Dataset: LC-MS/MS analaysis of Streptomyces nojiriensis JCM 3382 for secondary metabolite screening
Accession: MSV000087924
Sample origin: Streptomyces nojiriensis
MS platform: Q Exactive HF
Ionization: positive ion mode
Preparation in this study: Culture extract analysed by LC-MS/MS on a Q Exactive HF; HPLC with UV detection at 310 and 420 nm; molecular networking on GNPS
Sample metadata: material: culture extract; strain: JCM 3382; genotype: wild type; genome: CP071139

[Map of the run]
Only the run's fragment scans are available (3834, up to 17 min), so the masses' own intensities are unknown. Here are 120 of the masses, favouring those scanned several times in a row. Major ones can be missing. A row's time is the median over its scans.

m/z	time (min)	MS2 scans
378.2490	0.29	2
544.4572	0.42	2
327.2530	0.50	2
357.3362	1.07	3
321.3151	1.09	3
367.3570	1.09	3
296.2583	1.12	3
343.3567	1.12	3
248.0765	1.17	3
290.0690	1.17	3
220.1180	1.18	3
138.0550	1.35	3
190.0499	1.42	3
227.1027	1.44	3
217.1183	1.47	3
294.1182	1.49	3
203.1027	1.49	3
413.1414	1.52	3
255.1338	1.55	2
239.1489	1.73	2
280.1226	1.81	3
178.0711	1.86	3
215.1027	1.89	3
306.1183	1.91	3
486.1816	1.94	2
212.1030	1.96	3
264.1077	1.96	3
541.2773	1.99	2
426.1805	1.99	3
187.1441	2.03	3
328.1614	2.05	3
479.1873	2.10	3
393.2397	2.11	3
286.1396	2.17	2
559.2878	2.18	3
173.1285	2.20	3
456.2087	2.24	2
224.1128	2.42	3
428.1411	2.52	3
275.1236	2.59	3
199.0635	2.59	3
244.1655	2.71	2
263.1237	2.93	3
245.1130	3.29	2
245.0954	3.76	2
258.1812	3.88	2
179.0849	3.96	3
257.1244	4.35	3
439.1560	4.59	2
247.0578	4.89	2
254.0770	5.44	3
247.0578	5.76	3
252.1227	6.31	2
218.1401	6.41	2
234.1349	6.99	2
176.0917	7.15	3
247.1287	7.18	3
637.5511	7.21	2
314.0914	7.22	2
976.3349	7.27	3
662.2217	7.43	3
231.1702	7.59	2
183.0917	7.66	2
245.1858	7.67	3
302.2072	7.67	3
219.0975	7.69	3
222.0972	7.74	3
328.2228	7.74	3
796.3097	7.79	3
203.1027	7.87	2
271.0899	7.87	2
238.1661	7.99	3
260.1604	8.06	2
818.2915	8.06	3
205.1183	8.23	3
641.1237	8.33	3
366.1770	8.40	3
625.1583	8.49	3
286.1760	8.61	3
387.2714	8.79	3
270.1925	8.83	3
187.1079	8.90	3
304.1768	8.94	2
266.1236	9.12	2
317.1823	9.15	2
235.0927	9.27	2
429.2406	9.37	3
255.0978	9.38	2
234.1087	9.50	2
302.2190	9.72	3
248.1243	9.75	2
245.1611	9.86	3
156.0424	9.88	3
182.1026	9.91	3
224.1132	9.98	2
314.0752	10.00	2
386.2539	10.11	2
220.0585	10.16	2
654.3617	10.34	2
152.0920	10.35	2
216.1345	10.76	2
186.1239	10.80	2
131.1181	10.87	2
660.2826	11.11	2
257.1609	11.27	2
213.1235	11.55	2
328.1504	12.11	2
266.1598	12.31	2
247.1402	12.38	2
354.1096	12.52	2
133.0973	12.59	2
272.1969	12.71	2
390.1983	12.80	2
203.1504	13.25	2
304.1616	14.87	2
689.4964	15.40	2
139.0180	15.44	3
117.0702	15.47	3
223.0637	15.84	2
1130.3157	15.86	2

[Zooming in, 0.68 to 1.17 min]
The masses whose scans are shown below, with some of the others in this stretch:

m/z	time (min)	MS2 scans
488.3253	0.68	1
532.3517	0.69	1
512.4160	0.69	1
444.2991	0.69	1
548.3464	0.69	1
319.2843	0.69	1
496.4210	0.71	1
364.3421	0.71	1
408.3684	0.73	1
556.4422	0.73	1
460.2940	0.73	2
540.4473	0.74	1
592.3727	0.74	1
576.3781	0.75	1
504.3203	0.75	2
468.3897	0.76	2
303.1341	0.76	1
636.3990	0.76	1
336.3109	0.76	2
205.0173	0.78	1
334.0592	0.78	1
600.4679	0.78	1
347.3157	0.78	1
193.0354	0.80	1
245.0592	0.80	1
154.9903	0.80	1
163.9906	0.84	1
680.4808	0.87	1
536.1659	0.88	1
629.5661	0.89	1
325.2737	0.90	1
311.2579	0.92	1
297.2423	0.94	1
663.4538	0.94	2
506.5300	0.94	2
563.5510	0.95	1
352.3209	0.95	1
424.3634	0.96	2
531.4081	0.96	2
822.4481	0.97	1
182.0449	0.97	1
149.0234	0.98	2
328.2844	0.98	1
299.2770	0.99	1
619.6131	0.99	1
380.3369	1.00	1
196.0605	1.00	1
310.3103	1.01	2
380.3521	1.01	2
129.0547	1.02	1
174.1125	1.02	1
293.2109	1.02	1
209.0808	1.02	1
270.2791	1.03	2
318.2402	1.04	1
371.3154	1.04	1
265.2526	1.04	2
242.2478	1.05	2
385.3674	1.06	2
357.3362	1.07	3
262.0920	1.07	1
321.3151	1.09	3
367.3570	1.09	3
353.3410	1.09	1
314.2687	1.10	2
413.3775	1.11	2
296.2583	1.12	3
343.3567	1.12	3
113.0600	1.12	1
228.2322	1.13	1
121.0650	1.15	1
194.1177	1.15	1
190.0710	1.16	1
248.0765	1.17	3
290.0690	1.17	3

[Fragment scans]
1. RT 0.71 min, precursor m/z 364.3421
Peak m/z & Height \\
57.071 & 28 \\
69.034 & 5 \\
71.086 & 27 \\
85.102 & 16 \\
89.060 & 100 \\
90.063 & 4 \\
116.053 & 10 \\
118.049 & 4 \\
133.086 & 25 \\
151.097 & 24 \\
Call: [M+NH4]+ of C20H42O4; a weak lead is 2-[2-(2-tetradecoxyethoxy)ethoxy]ethanol, CCCCCCCCCCCCCCOCCOCCOCCO or something close to it. (p = 0.62).
Peaks:
- 57.071 = C4H9+
- 69.034 = C4H5O+
- 71.086 = C5H11+
- 85.102 = C6H13+
- 151.097 = C6H15O4+

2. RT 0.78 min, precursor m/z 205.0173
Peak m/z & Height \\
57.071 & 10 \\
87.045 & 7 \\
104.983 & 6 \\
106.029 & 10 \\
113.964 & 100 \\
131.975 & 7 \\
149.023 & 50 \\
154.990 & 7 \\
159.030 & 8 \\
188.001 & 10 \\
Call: Low-mass fragments fit 159.030 C6H7O5+, 87.045 C4H7O2+. No formula scored well. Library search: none.

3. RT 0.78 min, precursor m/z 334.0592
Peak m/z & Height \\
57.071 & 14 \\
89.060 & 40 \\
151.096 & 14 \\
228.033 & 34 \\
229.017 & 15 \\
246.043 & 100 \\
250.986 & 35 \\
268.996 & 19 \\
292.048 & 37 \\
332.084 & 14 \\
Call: Ion C12H16NO8S+, likely [M+H]+ of C12H15NO8S; structure open. (p = 0.99).
Peaks:
- 57.071 = C4H9+
- 89.060 = C4H9O2+
- 228.033 = C9H10NO4S+
- 229.017 = C9H9O5S+
- 246.043 = C9H12NO5S+
- 250.986 = C7H7O8S+

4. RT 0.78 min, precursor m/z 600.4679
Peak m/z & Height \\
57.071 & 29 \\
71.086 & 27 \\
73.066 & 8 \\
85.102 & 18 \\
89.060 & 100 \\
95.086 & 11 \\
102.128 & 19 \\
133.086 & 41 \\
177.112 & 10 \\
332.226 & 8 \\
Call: The ion is C30H66NO10+. (p = 1.00).
Peaks:
- 57.071 = C4H9+
- 71.086 = C5H11+
- 73.066 = C4H9O+
- 85.102 = C6H13+
- 89.060 = C4H9O2+
- 95.086 = C7H11+
- 133.086 = C6H13O3+
- 177.112 = C8H17O4+

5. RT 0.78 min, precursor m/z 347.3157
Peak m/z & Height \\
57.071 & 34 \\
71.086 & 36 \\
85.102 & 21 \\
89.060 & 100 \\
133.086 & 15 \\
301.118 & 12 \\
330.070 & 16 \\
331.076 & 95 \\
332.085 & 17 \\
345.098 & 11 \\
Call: Elutes with scan 1, and the two masses fit one molecule, C20H42O4, as [M+NH4]+ there and [M+H]+ here. So this ion is probably C20H43O4+.
Peaks:
- 57.071 = C4H9+
- 71.086 = C5H11+
- 85.102 = C6H13+
Structure candidates for C20H42O4 [M+H]+, most likely first:
- 2-[2-(2-tetradecoxyethoxy)ethoxy]ethanol, CCCCCCCCCCCCCCOCCOCCOCCO (0.38)
- not listed (0.62)

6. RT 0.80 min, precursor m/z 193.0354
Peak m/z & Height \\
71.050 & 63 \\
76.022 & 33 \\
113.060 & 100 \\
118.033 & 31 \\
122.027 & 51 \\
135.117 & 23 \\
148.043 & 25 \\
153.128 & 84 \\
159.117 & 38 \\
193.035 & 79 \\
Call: No formula scored well. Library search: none.

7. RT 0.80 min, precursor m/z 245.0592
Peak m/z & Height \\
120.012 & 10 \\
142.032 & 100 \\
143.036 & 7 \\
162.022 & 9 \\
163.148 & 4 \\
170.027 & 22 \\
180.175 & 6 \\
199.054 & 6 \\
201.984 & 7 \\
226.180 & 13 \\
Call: Tentative composition C9H13N2O4S+. (p = 0.67).
Peaks:
- 120.012 = C3H6NO2S+
- 142.032 = C6H8NOS+
- 162.022 = C5H8NO3S+
- 170.027 = C7H8NO2S+
- 199.054 = C8H11N2O2S+

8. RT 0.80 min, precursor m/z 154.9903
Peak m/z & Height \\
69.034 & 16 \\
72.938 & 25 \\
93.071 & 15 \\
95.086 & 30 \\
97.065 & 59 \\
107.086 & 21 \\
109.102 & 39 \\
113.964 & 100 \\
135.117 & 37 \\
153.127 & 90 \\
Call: No formula scored well. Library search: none.

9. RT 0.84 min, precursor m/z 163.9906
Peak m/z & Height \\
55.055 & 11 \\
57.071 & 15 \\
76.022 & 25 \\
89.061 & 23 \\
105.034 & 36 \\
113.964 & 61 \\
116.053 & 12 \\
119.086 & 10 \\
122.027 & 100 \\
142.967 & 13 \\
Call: No formula scored well. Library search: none.

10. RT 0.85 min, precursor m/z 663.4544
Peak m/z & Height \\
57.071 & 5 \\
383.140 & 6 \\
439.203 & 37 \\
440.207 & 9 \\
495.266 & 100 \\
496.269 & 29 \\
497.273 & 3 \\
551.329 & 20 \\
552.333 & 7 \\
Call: [M+H]+ of C42H63O4P, probably Tris(2,4-di-tert-butylphenyl)phosphate, CC(C)(C)c1ccc(OP(=O)(Oc2ccc(C(C)(C)C)cc2C(C)(C)C)Oc2ccc(C(C)(C)C)cc2C(C)(C)C)c(C(C)(C)C)c1. (p = 0.83). Class: Organic phosphoric acids and derivatives.
Peaks:
- 57.071 = C4H9+ (piece *C(C)(C)C)
- 439.203 = C26H32O4P+
- 495.266 = C30H40O4P+
- 551.329 = C34H48O4P+
Structure candidates for C42H63O4P [M+H]+, most likely first:
- Tris(2,4-di-tert-butylphenyl)phosphate, CC(C)(C)c1ccc(OP(=O)(Oc2ccc(C(C)(C)C)cc2C(C)(C)C)Oc2ccc(C(C)(C)C)cc2C(C)(C)C)c(C(C)(C)C)c1 (0.83)
- not listed (0.17)

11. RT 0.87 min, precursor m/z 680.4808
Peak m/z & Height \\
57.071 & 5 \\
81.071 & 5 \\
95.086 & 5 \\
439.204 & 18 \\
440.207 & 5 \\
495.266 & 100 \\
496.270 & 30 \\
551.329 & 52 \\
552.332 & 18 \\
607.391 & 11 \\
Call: Appears at about the same time as scan 10, and the two masses fit one molecule, C42H63O4P, as [M+H]+ there and [M+NH4]+ here. [M+NH4]+ of C42H63O4P; a weak lead is Tris(2,4-di-tert-butylphenyl)phosphate, CC(C)(C)c1ccc(OP(=O)(Oc2ccc(C(C)(C)C)cc2C(C)(C)C)Oc2ccc(C(C)(C)C)cc2C(C)(C)C)c(C(C)(C)C)c1 or something close to it. (p = 0.55).
Peaks:
- 57.071 = C4H9+
- 81.071 = C6H9+
- 95.086 = C7H11+
- 439.204 = C26H32O4P+
- 495.266 = C30H40O4P+
- 551.329 = C34H48O4P+
- 607.391 = C38H56O4P+
Structure candidates for C42H63O4P [M+NH4]+, most likely first:
- Tris(2,4-di-tert-butylphenyl)phosphate, CC(C)(C)c1ccc(OP(=O)(Oc2ccc(C(C)(C)C)cc2C(C)(C)C)Oc2ccc(C(C)(C)C)cc2C(C)(C)C)c(C(C)(C)C)c1 (0.14)
- tris(3,5-ditert-butylphenyl) phosphate, CC(C)(C)c1cc(OP(=O)(Oc2cc(C(C)(C)C)cc(C(C)(C)C)c2)Oc2cc(C(C)(C)C)cc(C(C)(C)C)c2)cc(C(C)(C)C)c1 (0.03)
- not listed (0.83)

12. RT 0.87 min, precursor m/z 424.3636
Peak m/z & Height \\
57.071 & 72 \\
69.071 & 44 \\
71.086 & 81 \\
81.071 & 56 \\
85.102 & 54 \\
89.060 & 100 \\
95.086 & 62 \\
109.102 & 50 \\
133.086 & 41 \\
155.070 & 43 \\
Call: [M+NH4]+ of C22H46O6; a weak lead is Laureth-5, CCCCCCCCCCCCOCCOCCOCCOCCOCCO or something close to it. This scan alone may not settle the call. (p = 0.60).
Peaks:
- 57.071 = C4H9+
- 69.071 = C5H9+
- 71.086 = C5H11+
- 81.071 = C6H9+
- 85.102 = C6H13+
- 95.086 = C7H11+
- 109.102 = C8H13+
- 155.070 = C8H11O3+

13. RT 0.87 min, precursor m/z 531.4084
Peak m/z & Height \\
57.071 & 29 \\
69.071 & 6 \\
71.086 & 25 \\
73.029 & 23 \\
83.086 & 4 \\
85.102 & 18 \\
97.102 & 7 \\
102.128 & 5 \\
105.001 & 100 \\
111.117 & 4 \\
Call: [M+H]+ of C30H58O5S; probably CCCCCCCCCCCCOC(=O)CCSCCC(=O)OCCCCCCC(O)CCCCC or a near isomer. (p = 0.86).
Peaks:
- 57.071 = C4H9+
- 69.071 = C5H9+
- 71.086 = C5H11+
- 73.029 = C3H5O2+
- 85.102 = C6H13+
- 97.102 = C7H13+
- 105.001 = C3H5O2S+
- 111.117 = C8H15+

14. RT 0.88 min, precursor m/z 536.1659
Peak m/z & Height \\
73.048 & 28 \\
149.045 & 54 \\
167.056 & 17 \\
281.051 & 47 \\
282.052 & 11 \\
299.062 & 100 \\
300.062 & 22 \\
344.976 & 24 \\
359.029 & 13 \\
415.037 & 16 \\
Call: Low-mass fragments fit 149.045 C5H9O5+. No formula scored well. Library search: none.

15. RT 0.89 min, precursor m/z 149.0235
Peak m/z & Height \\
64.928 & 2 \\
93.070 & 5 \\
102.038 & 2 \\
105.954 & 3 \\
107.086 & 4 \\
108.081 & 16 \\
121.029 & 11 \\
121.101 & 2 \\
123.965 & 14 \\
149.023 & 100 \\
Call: Tentative composition C8H5O3+.

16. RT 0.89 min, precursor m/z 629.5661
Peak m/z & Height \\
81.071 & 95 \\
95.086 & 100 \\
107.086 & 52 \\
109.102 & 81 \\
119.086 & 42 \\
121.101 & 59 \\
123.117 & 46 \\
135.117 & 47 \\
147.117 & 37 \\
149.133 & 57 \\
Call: Formula candidates: C45H73O+, score 0.83. If right, neutral C45H72O, [M+H]+. Under C45H73O+: assigned product ions: 149.133 C11H17+, 147.117 C11H15+, 135.117 C10H15+, 123.117 C9H15+, 121.101 C9H13+, 119.086 C9H11+, 109.102 C8H13+, 107.086 C8H11+, 95.086 C7H11+, 81.071 C6H9+. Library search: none.

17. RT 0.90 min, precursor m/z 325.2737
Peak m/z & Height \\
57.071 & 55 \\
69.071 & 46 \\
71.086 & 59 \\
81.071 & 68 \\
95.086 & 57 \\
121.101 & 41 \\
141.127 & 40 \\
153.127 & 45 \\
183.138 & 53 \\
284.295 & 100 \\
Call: The ion is C20H37O3+. (p = 0.99).
Peaks:
- 57.071 = C4H9+
- 69.071 = C5H9+
- 71.086 = C5H11+
- 81.071 = C6H9+
- 95.086 = C7H11+
- 121.101 = C9H13+
- 141.127 = C9H17O+
- 153.127 = C10H17O+
- 183.138 = C11H19O2+

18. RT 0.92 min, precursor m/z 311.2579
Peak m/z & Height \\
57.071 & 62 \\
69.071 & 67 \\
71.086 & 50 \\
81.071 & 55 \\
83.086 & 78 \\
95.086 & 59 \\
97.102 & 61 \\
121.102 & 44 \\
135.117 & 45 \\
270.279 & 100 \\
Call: The ion is C19H35O3+. (p = 1.00).
Peaks:
- 57.071 = C4H9+
- 69.071 = C5H9+
- 71.086 = C5H11+
- 81.071 = C6H9+
- 83.086 = C6H11+
- 95.086 = C7H11+
- 97.102 = C7H13+
- 121.102 = C9H13+
- 135.117 = C10H15+

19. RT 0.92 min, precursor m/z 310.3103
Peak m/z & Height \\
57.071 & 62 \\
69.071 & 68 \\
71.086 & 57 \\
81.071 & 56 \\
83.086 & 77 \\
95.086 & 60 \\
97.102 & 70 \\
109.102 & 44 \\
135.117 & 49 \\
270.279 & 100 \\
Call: Ion C20H40NO+, likely [M+H]+ of C20H39NO; structure open. (p = 0.74).
Peaks:
- 57.071 = C4H9+
- 69.071 = C5H9+
- 71.086 = C5H11+
- 81.071 = C6H9+
- 83.086 = C6H11+
- 95.086 = C7H11+
- 97.102 = C7H13+
- 109.102 = C8H13+
- 135.117 = C10H15+
- 270.279 = C17H36NO+

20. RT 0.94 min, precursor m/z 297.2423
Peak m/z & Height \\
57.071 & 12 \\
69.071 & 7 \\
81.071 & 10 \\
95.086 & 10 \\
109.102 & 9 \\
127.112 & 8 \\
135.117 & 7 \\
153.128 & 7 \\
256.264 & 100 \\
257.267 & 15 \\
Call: The ion is C18H33O3+. Some main peaks are unassigned, so the spectrum may be mixed.

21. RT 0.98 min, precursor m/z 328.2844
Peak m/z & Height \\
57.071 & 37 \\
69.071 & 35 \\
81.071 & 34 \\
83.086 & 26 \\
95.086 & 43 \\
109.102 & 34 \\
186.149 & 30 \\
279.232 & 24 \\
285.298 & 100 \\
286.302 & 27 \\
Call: Tentative composition C19H38NO3+. (p = 0.87).
Peaks:
- 57.071 = C4H9+
- 69.071 = C5H9+
- 81.071 = C6H9+
- 83.086 = C6H11+
- 95.086 = C7H11+
- 109.102 = C8H13+
- 186.149 = C10H20NO2+
- 279.232 = C18H31O2+

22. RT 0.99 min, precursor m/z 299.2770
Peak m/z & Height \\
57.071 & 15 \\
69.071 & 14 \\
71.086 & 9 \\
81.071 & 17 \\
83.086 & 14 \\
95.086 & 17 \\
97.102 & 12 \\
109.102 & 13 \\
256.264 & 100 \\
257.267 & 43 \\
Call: Low-mass fragments fit 97.102 C7H13+, 95.086 C7H11+, 83.086 C6H11+. No formula scored well. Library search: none.

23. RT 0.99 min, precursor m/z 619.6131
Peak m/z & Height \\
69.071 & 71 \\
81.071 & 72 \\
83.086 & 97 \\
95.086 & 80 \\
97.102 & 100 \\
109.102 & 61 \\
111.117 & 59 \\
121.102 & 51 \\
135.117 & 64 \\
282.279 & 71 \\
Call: Low-mass fragments fit 135.117 C10H15+, 121.102 C9H13+, 111.117 C8H15+, 109.102 C8H13+, 97.102 C7H13+, 95.086 C7H11+, 83.086 C6H11+. Formula candidates: C40H79N2O2+, score 0.42. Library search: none.

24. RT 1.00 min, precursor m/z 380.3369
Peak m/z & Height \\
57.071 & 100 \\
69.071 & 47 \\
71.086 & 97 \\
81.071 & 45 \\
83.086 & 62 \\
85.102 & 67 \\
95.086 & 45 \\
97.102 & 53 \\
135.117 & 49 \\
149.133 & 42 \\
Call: Tentative composition C20H46NO5+. This spectrum alone may not be enough to confirm it. (p = 0.64).
Peaks:
- 57.071 = C4H9+
- 69.071 = C5H9+
- 71.086 = C5H11+
- 81.071 = C6H9+
- 83.086 = C6H11+
- 85.102 = C6H13+
- 95.086 = C7H11+
- 97.102 = C7H13+
- 135.117 = C10H15+
- 149.133 = C11H17+
Structure candidates for C20H42O5 [M+NH4]+, most likely first:
- 3,6,9,12-Tetraoxatetracosan-1-ol, CCCCCCCCCCCCOCCOCCOCCOCCO (0.31)
- not listed (0.69)

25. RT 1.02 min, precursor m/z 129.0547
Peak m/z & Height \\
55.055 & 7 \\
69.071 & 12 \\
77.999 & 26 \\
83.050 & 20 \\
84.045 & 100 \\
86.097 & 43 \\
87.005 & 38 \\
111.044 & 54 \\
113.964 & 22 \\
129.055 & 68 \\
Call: Precursor loses H2O to 111.044, CH2O2 to 83.050. Low-mass fragments fit 111.044 C6H7O2+, 84.045 C4H6NO+. No formula scored well. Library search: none.

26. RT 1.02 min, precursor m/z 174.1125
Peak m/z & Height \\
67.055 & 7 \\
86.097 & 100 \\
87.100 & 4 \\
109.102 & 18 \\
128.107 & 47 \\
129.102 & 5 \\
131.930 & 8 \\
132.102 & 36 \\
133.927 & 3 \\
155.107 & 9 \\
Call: [M+H]+ of C8H15NO3; a weak lead is N-acetyl-l-leucine, CC(=O)NC(CC(C)C)C(=O)O or something close to it. (p = 0.62). Class: Carboxylic acids and derivatives.
Peaks:
- 67.055 = C5H7+
- 86.097 = C5H12N+
- 128.107 = C7H14NO+
- 132.102 = C6H14NO2+

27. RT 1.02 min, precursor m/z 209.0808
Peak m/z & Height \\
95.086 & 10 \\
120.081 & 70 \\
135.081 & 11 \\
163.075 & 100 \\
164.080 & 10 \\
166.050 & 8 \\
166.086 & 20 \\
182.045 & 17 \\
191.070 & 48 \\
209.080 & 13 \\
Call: Precursor loses H2O to 191.070, CH2O2 to 163.075, C2H2O3 to 135.081. Low-mass fragments fit 166.050 C8H8NO3+, 135.081 C9H11O+, 95.086 C7H11+. No formula scored well. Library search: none.

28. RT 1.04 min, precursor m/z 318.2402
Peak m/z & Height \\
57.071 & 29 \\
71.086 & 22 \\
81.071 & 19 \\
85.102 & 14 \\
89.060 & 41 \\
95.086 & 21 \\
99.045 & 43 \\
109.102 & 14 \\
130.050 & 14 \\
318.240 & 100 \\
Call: The ion is C18H33NNaO2+. Another ion of the same compound would help confirm this. (p = 0.90).
Peaks:
- 57.071 = C4H9+
- 71.086 = C5H11+
- 81.071 = C6H9+
- 85.102 = C6H13+
- 95.086 = C7H11+
- 99.045 = C5H7O2+
- 109.102 = C8H13+
- 318.240 = C18H33NNaO2+ (precursor)

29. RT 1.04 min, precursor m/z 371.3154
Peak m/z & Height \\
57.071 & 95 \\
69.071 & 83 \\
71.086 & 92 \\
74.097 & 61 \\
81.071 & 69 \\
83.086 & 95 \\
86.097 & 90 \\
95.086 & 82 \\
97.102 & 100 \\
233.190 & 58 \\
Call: Low-mass fragments fit 97.102 C7H13+, 95.086 C7H11+, 86.097 C5H12N+, 83.086 C6H11+, 81.071 C6H9+. No formula scored well. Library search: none.

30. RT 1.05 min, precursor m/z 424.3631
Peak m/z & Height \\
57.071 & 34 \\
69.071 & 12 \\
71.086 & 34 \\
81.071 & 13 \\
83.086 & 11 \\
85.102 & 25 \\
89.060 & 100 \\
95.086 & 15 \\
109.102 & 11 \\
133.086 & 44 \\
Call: [M+NH4]+ of C22H46O6; a weak lead is Laureth-5, CCCCCCCCCCCCOCCOCCOCCOCCOCCO or something close to it. (p = 0.65).
Peaks:
- 57.071 = C4H9+
- 69.071 = C5H9+
- 71.086 = C5H11+
- 81.071 = C6H9+
- 83.086 = C6H11+
- 85.102 = C6H13+
- 95.086 = C7H11+
- 109.102 = C8H13+

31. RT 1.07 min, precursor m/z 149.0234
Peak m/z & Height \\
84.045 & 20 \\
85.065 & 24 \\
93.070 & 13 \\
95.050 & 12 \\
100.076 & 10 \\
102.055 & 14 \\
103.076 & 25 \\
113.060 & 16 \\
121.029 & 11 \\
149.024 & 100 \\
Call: Tentative composition C8H5O3+.

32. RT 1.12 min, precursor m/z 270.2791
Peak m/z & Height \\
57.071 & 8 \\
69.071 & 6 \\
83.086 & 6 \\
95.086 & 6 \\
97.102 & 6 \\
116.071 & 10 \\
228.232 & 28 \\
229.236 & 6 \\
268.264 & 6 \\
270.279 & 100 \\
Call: The ion is C17H36NO+. (p = 0.99).
Peaks:
- 57.071 = C4H9+
- 69.071 = C5H9+
- 83.086 = C6H11+
- 95.086 = C7H11+
- 97.102 = C7H13+
- 228.232 = C14H30NO+
- 270.279 = C17H36NO+ (precursor)

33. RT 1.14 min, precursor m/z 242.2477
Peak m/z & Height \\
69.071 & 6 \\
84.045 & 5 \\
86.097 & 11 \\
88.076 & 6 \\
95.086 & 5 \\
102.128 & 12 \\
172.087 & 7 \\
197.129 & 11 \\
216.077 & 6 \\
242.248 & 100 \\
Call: Tentative composition C15H32NO+. (p = 0.61).
Peaks:
- 69.071 = C5H9+
- 86.097 = C5H12N+
- 88.076 = C4H10NO+
- 95.086 = C7H11+
- 102.128 = C6H16N+
- 242.248 = C15H32NO+ (precursor)

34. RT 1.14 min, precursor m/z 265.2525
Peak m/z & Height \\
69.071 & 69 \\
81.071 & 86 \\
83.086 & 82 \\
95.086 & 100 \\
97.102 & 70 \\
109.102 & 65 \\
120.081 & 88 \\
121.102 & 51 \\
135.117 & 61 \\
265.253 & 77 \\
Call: Low-mass fragments fit 135.117 C10H15+, 121.102 C9H13+, 109.102 C8H13+, 97.102 C7H13+, 95.086 C7H11+, 83.086 C6H11+, 81.071 C6H9+. No formula scored well. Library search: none.

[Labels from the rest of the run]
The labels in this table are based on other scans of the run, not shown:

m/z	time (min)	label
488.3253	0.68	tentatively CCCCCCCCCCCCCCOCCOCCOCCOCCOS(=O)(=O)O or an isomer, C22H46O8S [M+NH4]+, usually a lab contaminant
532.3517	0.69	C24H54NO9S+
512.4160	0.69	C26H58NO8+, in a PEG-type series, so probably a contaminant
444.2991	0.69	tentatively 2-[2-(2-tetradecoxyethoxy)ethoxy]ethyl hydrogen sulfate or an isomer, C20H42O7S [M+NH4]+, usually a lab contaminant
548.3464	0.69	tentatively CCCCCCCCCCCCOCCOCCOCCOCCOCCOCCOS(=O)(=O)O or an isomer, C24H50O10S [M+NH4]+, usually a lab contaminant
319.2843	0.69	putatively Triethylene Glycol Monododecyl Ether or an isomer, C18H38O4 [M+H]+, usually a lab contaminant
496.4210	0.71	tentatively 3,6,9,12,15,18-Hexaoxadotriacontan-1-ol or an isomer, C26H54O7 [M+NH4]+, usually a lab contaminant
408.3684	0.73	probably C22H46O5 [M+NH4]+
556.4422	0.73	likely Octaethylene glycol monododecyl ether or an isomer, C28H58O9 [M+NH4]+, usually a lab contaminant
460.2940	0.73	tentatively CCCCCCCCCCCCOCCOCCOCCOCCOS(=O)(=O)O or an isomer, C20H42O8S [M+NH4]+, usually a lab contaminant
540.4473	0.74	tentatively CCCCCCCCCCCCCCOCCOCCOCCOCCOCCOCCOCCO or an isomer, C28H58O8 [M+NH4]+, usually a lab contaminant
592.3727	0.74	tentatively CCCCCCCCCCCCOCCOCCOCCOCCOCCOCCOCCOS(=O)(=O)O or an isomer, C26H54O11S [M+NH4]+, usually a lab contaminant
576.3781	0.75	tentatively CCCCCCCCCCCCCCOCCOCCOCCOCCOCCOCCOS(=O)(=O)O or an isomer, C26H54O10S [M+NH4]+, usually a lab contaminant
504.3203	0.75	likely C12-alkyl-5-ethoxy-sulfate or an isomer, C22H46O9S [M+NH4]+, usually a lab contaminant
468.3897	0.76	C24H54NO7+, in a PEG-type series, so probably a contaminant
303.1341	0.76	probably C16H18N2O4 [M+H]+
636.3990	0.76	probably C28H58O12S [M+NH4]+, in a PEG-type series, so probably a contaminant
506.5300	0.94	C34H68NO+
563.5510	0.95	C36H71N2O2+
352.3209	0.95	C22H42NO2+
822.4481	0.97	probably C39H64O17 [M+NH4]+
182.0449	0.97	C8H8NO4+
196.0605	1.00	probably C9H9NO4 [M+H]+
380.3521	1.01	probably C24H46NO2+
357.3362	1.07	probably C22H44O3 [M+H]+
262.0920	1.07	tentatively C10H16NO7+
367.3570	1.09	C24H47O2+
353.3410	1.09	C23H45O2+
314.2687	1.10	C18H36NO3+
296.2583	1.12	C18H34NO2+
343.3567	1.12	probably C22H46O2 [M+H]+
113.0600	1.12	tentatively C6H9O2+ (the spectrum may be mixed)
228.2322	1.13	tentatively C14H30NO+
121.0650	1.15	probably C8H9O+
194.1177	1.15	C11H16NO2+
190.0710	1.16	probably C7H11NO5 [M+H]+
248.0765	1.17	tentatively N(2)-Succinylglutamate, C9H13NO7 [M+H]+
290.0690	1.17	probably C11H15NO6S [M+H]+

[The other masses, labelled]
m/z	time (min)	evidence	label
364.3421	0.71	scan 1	tentatively 2-[2-(2-tetradecoxyethoxy)ethoxy]ethanol or an isomer, C20H42O4 [M+NH4]+, usually a lab contaminant
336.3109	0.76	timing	probably [M+NH4]+ of the molecule that gives 319.2843 (putatively Triethylene Glycol Monododecyl Ether or an isomer), usually a lab contaminant
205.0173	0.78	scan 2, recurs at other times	not assigned (perhaps background, or a peak's tail)
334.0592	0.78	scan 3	probably C12H15NO8S [M+H]+
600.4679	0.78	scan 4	C30H66NO10+, in a PEG-type series, so probably a contaminant
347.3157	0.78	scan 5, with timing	probably [M+H]+ of the molecule that gives 364.3421 (tentatively 2-[2-(2-tetradecoxyethoxy)ethoxy]ethanol or an isomer), usually a lab contaminant
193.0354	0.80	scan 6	not assigned
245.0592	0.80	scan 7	tentatively C9H13N2O4S+
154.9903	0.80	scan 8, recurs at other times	not assigned (perhaps background, or a peak's tail)
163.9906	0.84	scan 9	not assigned
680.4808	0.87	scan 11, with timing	probably [M+NH4]+ of the molecule that gives 663.4538 (likely Tris(2,4-di-tert-butylphenyl)phosphate), usually a lab contaminant
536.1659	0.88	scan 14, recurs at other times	not assigned (perhaps background, or a peak's tail)
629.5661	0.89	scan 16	not assigned
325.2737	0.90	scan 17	C20H37O3+
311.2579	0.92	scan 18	C19H35O3+
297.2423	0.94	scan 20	probably C18H33O3+ (the spectrum may be mixed)
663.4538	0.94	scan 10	likely Tris(2,4-di-tert-butylphenyl)phosphate, C42H63O4P [M+H]+, usually a lab contaminant
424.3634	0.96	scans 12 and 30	tentatively Laureth-5 or an isomer, C22H46O6 [M+NH4]+, usually a lab contaminant
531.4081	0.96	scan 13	likely CCCCCCCCCCCCOC(=O)CCSCCC(=O)OCCCCCCC(O)CCCCC or an isomer, C30H58O5S [M+H]+, usually a lab contaminant
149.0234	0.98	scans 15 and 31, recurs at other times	tentatively C8H5O3+ (perhaps background, or a peak's tail)
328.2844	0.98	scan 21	tentatively C19H38NO3+
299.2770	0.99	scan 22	not assigned
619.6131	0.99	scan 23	not assigned
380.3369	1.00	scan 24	tentatively C20H46NO5+, in a PEG-type series, so probably a contaminant
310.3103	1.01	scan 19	probably C20H39NO [M+H]+
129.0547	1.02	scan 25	not assigned
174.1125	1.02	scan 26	tentatively N-acetyl-l-leucine or an isomer, C8H15NO3 [M+H]+
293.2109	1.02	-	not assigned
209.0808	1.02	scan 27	not assigned
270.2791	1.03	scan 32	C17H36NO+
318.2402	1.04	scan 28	probably C18H33NNaO2+
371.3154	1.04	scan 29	not assigned
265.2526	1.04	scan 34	not assigned
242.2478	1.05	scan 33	tentatively C15H32NO+
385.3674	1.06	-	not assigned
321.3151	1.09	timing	probably [M+H-2H2O]+ of the molecule that gives 357.3362 (C22H44O3)
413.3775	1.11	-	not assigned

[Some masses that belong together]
- At 0.69 min, 2 masses probably come from one molecule, putatively Triethylene Glycol Monododecyl Ether or an isomer (C18H38O4), usually a lab contaminant: 319.2843 [M+H]+ and 336.3109 [M+NH4]+.
- At 0.71 min, 2 masses probably come from one molecule, tentatively 2-[2-(2-tetradecoxyethoxy)ethoxy]ethanol or an isomer (C20H42O4), usually a lab contaminant: 364.3421 [M+NH4]+ and 347.3157 [M+H]+.
- At 0.94 min, 2 masses probably come from one molecule, likely Tris(2,4-di-tert-butylphenyl)phosphate (C42H63O4P), usually a lab contaminant: 663.4538 [M+H]+ and 680.4808 [M+NH4]+.
- At 1.07 min, 2 masses probably come from one molecule, C22H44O3: 357.3362 [M+H]+ and 321.3151 [M+H-2H2O]+.